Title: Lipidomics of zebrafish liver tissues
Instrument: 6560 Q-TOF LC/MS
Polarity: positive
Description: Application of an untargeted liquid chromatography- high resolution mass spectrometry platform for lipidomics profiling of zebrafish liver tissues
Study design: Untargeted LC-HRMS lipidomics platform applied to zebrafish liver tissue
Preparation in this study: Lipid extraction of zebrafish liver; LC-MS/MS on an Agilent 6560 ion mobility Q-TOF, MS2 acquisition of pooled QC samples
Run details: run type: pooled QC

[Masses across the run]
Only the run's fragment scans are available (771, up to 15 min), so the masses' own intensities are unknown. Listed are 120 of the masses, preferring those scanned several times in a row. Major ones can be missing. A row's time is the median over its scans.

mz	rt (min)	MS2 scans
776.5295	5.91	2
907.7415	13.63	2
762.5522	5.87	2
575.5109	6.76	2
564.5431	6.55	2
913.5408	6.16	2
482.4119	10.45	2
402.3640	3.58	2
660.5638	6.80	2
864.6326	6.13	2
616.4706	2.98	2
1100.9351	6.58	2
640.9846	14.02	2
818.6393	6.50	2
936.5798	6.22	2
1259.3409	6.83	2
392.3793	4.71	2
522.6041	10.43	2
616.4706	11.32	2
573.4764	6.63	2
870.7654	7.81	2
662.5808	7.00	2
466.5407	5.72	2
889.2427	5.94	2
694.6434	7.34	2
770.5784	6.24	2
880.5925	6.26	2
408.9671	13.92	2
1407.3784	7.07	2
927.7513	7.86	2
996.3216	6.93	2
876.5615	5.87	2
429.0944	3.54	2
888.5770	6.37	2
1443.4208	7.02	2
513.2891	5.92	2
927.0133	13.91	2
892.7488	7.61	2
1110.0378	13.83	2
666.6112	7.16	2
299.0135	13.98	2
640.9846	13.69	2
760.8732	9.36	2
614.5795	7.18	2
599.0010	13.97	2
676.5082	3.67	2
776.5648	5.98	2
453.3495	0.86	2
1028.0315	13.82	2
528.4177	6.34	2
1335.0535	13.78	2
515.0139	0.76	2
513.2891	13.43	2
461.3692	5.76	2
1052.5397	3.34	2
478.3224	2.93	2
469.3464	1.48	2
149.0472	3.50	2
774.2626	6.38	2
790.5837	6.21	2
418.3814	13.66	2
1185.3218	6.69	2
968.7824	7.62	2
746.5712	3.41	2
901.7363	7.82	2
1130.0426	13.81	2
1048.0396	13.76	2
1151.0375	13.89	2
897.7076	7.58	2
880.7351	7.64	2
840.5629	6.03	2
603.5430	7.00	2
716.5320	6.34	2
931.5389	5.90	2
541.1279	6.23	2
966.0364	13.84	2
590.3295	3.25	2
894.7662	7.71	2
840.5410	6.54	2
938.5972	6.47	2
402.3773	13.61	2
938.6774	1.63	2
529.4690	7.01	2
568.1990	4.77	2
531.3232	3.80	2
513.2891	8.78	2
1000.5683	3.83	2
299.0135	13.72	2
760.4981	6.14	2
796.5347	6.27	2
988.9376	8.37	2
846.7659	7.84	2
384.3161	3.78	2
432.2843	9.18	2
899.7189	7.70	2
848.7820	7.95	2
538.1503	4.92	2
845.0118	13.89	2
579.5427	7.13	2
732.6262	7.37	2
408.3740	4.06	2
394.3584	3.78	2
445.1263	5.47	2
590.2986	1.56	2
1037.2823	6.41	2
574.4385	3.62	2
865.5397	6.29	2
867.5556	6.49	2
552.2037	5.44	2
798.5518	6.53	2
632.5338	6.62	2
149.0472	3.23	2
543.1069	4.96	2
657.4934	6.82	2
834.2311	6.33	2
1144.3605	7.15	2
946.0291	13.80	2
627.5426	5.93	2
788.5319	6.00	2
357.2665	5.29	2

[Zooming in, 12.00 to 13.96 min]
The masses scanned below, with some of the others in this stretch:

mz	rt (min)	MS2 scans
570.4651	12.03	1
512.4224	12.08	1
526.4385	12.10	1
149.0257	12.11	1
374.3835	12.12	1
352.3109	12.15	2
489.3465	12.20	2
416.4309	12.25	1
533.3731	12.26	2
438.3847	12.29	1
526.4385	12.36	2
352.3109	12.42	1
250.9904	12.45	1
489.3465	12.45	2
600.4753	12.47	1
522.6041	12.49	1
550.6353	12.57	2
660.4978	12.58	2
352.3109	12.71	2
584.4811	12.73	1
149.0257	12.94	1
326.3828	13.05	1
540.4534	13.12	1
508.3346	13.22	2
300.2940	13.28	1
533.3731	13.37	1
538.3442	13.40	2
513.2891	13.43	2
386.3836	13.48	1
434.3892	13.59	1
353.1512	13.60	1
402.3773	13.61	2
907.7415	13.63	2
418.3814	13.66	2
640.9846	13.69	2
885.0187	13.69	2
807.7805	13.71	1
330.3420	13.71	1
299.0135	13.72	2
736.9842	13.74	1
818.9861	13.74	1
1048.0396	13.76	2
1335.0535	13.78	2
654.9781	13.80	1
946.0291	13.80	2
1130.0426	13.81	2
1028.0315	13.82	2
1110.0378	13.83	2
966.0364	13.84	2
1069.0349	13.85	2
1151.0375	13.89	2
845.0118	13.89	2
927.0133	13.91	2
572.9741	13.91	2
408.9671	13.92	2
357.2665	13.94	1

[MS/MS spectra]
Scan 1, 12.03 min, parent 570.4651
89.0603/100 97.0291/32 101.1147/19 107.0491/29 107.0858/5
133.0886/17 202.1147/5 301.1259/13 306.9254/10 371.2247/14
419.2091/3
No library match. No formula scored well. Small ions: 107.0858 C8H11+, 97.0291 C5H5O2+, 89.0603 C4H9O2+.

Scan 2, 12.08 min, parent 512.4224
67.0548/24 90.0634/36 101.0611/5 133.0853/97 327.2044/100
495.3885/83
Ion C26H58NO8+, likely [M+NH4]+ of C26H54O8; structure open. (p = 0.92).
Peak formulas, by exact mass:
  495.3885 = C26H55O8+ (loss of NH3)
  133.0853 = C6H13O3+
  67.0548 = C5H7+
Possible structures for C26H54O8 [M+NH4]+ (probability):
  Dodecylheptaglycol, CCCCCCCCCCCCOCCOCCOCCOCCOCCOCCOCCO: 17%
  CCCCCCCCCCC(C)OCCOCCOCCOCCOCCOCCOCCO (in silico): 7%
  CCCCCCCC(CCCC)OCCOCCOCCOCCOCCOCCOCCO: 6%
  other: 70%

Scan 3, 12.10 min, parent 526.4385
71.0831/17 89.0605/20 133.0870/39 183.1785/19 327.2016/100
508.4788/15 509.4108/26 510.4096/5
Ion formula probably C27H60NO8+. A better scan would help confirm this. (p = 0.76).
Peak formulas, by exact mass:
  327.2016 = C14H31O8+ (loss of C13H29N)
Possible structures for C27H56O8 [M+NH4]+ (probability):
  CCCCCCCCCCCCCOCCOCCOCCOCCOCCOCCOCCO: 10%
  CCCCCCCCCCCC(C)OCCOCCOCCOCCOCCOCCOCCO (in silico): 3%
  other: 87%

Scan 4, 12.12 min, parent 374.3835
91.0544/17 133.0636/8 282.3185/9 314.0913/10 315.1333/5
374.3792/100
Ion formula C26H48N+; adduct and structure open. A better scan would help confirm this.

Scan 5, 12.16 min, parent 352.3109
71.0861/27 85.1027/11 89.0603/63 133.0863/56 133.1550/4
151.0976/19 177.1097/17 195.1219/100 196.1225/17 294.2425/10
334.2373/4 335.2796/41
Ion C18H42NO5+, likely [M+NH4]+ of C18H38O5; structure open. A better scan would help confirm this. (p = 0.89).
Peak formulas, by exact mass:
  335.2796 = C18H39O5+ (loss of NH3)
  195.1219 = C8H19O5+ (loss of C10H23N)
  71.0861 = C5H11+
Possible structures for C18H38O5 [M+NH4]+ (probability):
  2-[2-[2-(2-decan-2-yloxyethoxy)ethoxy]ethoxy]ethanol, CCCCCCCCC(C)OCCOCCOCCOCCO: 19%
  2-[2-[2-(2-decoxyethoxy)ethoxy]ethoxy]ethanol, CCCCCCCCCCOCCOCCOCCOCCO: 7%
  2-[2-[2-(2-decan-3-yloxyethoxy)ethoxy]ethoxy]ethanol, CCCCCCCC(CC)OCCOCCOCCOCCO: 3%
  2-[2-[2-(2-decan-5-yloxyethoxy)ethoxy]ethoxy]ethanol, CCCCCC(CCCC)OCCOCCOCCOCCO: 3%
  other: 68%

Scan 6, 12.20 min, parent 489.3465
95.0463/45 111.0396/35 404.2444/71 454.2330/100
Ion formula probably C24H50NaO8+. This ion alone may not settle the call.

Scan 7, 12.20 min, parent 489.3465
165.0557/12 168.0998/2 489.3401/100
Ion formula probably C24H50NaO8+. This ion alone may not settle the call.

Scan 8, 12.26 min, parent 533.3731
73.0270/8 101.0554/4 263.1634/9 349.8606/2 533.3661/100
Ion formula probably C26H54NaO9+. This ion alone may not settle the call.

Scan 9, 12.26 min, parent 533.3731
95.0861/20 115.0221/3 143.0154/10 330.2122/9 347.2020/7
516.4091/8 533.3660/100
Ion formula probably C26H54NaO9+. This ion alone may not settle the call.

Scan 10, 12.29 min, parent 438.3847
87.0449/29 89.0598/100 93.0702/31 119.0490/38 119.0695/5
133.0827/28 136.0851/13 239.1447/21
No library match. No formula scored well. Small ions: 93.0702 C7H9+, 89.0598 C4H9O2+, 87.0449 C4H7O2+.

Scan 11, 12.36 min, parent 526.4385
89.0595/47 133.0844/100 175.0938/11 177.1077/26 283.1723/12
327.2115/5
Ion formula probably C27H60NO8+. A better scan would help confirm this.

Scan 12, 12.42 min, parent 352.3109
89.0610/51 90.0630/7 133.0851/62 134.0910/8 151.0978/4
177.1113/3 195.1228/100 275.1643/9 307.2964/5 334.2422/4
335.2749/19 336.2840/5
Ion formula probably C18H42NO5+. This ion alone may not settle the call. (p = 0.66).
Peak formulas, by exact mass:
  195.1228 = C8H19O5+ (loss of C10H23N)

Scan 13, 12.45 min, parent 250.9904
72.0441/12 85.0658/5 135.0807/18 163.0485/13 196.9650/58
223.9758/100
Reads as inorganic or metal-containing ion. (p = 0.80)

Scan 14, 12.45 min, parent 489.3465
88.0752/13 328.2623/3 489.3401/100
Ion formula probably C24H50NaO8+. This ion alone may not settle the call.

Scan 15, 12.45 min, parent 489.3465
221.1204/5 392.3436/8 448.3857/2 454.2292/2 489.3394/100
Ion formula probably C24H50NaO8+. This ion alone may not settle the call.

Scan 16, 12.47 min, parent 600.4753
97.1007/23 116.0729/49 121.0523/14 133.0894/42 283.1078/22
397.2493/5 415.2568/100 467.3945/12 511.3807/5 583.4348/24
Ion formula probably C30H66NO10+. A better scan would help confirm this.

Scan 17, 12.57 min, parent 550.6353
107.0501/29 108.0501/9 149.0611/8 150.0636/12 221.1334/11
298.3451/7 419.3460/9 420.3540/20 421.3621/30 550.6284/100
Ion formula probably C38H80N+. A better scan would help confirm this.

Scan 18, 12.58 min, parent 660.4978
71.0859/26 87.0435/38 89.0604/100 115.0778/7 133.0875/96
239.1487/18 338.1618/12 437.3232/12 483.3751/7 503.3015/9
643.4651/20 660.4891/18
Ion formula probably C32H70NO12+. A better scan would help confirm this. (p = 0.53).
Peak formulas, by exact mass:
  660.4891 = C32H70NO12+ (precursor)
  643.4651 = C32H67O12+ (loss of NH3)
  239.1487 = C10H23O6+
  89.0604 = C4H9O2+
  87.0435 = C4H7O2+
  71.0859 = C5H11+

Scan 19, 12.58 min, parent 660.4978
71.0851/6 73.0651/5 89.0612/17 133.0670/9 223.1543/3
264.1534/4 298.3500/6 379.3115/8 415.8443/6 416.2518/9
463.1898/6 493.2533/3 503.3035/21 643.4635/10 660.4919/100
Ion formula probably C32H70NO12+. A better scan would help confirm this.

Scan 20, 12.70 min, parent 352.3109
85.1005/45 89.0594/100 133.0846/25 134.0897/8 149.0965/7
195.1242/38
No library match. No formula scored well. Small ions: 149.0965 C10H13O+, 89.0594 C4H9O2+, 85.1005 C6H13+.

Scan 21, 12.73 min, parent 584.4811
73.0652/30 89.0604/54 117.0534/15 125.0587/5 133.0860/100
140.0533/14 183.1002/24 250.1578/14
Ion C30H66NO9+, likely [M+NH4]+ of C30H62O9; structure open. A better scan would help confirm this. (p = 0.77).
Peak formulas, by exact mass:
  183.1002 = C10H15O3+
  133.0860 = C6H13O3+
  125.0587 = C7H9O2+
  89.0604 = C4H9O2+
  73.0652 = C4H9O+
Possible structures for C30H62O9 [M+NH4]+ (probability):
  CCCCCCCCCCCCCCOCCOCCOCCOCCOCCOCCOCCOCCO: 48%
  other: 52%

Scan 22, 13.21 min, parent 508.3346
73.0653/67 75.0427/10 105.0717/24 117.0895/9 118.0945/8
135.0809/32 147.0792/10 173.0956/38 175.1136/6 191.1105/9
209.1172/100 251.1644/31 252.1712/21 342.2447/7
Ion C28H46NO7+, likely [M+NH4]+ of C28H42O7; structure open. (p = 0.95).
Peak formulas, by exact mass:
  342.2447 = C22H32NO2+ (loss of C6H14O5)
  252.1712 = C15H24O3+•
  251.1644 = C15H23O3+
  209.1172 = C12H17O3+
  173.0956 = C12H13O+
  147.0792 = C10H11O+
  135.0809 = C9H11O+
  73.0653 = C4H9O+
Possible structures for C28H42O7 [M+NH4]+ (probability):
  COCC(C)OCC(O)COc1ccc(C(C)(C)c2ccc(OCC(O)COC(C)C)cc2)cc1 (in silico): 16%
  other: 84%

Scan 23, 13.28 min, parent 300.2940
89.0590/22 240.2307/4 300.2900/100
Ion C18H38NO2+, likely [M+H]+ of C18H37NO2; structure open. A better scan would help confirm this. (p = 0.72).
Peak formulas, by exact mass:
  300.2900 = C18H38NO2+ (precursor)
  240.2307 = C15H30NO+ (loss of C3H8O)

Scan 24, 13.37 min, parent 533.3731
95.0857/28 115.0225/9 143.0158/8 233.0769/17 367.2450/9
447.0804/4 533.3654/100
Ion formula probably C26H54NaO9+. This ion alone may not settle the call. (p = 0.62).
Peak formulas, by exact mass:
  533.3654 = C26H54NaO9+ (precursor)
  95.0857 = C7H11+

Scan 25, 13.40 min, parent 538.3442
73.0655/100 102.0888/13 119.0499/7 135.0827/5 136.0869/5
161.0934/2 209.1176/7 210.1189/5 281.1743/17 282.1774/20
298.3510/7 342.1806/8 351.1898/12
Ion C29H48NO8+, likely [M+NH4]+ of C29H44O8; structure open. A better scan would help confirm this. (p = 0.89).
Peak formulas, by exact mass:
  281.1743 = C16H25O4+
  209.1176 = C12H17O3+
  119.0499 = C8H7O+
  73.0655 = C4H9O+
Possible structures for C29H44O8 [M+NH4]+ (probability):
  COCC(C)OCC(O)COc1ccc(C(C)(C)c2ccc(OCC(O)COC(C)COC)cc2)cc1 (in silico): 16%
  other: 84%

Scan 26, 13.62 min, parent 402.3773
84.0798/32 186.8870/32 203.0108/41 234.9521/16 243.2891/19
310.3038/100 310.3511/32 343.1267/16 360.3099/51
Ion formula C27H48NO+; adduct and structure open. A better scan would help confirm this.

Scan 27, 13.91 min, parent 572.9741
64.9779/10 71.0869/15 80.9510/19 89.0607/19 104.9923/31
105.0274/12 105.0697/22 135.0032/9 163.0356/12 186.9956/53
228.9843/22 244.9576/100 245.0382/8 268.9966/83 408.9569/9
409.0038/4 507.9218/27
Likely salt cluster ion: C12H18O12ClNa8+. A better scan would help confirm this. (p = 0.55)

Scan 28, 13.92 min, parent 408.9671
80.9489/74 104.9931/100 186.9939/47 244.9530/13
Likely salt cluster ion: C8H12O8ClNa6+. (p = 0.95)

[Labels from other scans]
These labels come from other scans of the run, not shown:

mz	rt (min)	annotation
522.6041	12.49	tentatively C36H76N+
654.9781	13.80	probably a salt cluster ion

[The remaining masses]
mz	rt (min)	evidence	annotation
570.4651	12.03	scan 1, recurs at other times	unlabelled (perhaps background, or a peak's tail)
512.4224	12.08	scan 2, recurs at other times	probably C26H54O8 [M+NH4]+ (perhaps background, or a peak's tail)
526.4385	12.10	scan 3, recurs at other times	tentatively C27H60NO8+ (perhaps background, or a peak's tail)
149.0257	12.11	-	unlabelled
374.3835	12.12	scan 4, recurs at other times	probably C26H48N+ (perhaps background, or a peak's tail)
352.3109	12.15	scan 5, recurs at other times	probably C18H38O5 [M+NH4]+ (perhaps background, or a peak's tail)
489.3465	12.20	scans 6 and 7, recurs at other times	tentatively C24H50NaO8+ (perhaps background, or a peak's tail)
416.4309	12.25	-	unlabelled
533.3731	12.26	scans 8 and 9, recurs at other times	tentatively C26H54NaO9+ (perhaps background, or a peak's tail)
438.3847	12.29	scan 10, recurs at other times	unlabelled (perhaps background, or a peak's tail)
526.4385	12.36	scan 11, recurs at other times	tentatively C27H60NO8+ (perhaps background, or a peak's tail)
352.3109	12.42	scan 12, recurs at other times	tentatively C18H42NO5+ (perhaps background, or a peak's tail)
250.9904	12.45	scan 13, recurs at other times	probably an inorganic or metal-containing ion (perhaps background, or a peak's tail)
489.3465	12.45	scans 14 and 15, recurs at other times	tentatively C24H50NaO8+ (perhaps background, or a peak's tail)
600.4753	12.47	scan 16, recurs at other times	tentatively C30H66NO10+ (perhaps background, or a peak's tail)
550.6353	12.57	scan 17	tentatively C38H80N+
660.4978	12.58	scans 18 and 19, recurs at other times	tentatively C32H70NO12+ (perhaps background, or a peak's tail)
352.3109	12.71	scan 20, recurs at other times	unlabelled (perhaps background, or a peak's tail)
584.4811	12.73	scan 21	probably C30H62O9 [M+NH4]+
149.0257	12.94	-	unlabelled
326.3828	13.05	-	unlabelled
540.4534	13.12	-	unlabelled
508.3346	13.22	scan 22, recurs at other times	probably C28H42O7 [M+NH4]+ (perhaps background, or a peak's tail)
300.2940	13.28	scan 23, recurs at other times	probably C18H37NO2 [M+H]+ (perhaps background, or a peak's tail)
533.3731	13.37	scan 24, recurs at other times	tentatively C26H54NaO9+ (perhaps background, or a peak's tail)
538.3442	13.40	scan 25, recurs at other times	probably C29H44O8 [M+NH4]+ (perhaps background, or a peak's tail)
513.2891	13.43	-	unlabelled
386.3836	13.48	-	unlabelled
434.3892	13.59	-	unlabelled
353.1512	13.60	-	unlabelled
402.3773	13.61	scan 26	probably C27H48NO+
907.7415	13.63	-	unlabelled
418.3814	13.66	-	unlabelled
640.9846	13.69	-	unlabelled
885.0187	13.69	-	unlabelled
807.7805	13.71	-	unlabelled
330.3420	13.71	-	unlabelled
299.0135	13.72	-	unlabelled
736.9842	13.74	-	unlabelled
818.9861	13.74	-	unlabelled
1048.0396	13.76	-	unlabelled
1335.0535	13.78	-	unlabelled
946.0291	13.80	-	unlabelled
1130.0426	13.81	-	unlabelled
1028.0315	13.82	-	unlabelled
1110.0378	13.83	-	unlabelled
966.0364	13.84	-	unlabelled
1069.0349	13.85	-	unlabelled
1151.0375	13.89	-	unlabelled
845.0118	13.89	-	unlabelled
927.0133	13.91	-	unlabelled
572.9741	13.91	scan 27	probably a salt cluster ion
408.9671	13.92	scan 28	probably a salt cluster ion
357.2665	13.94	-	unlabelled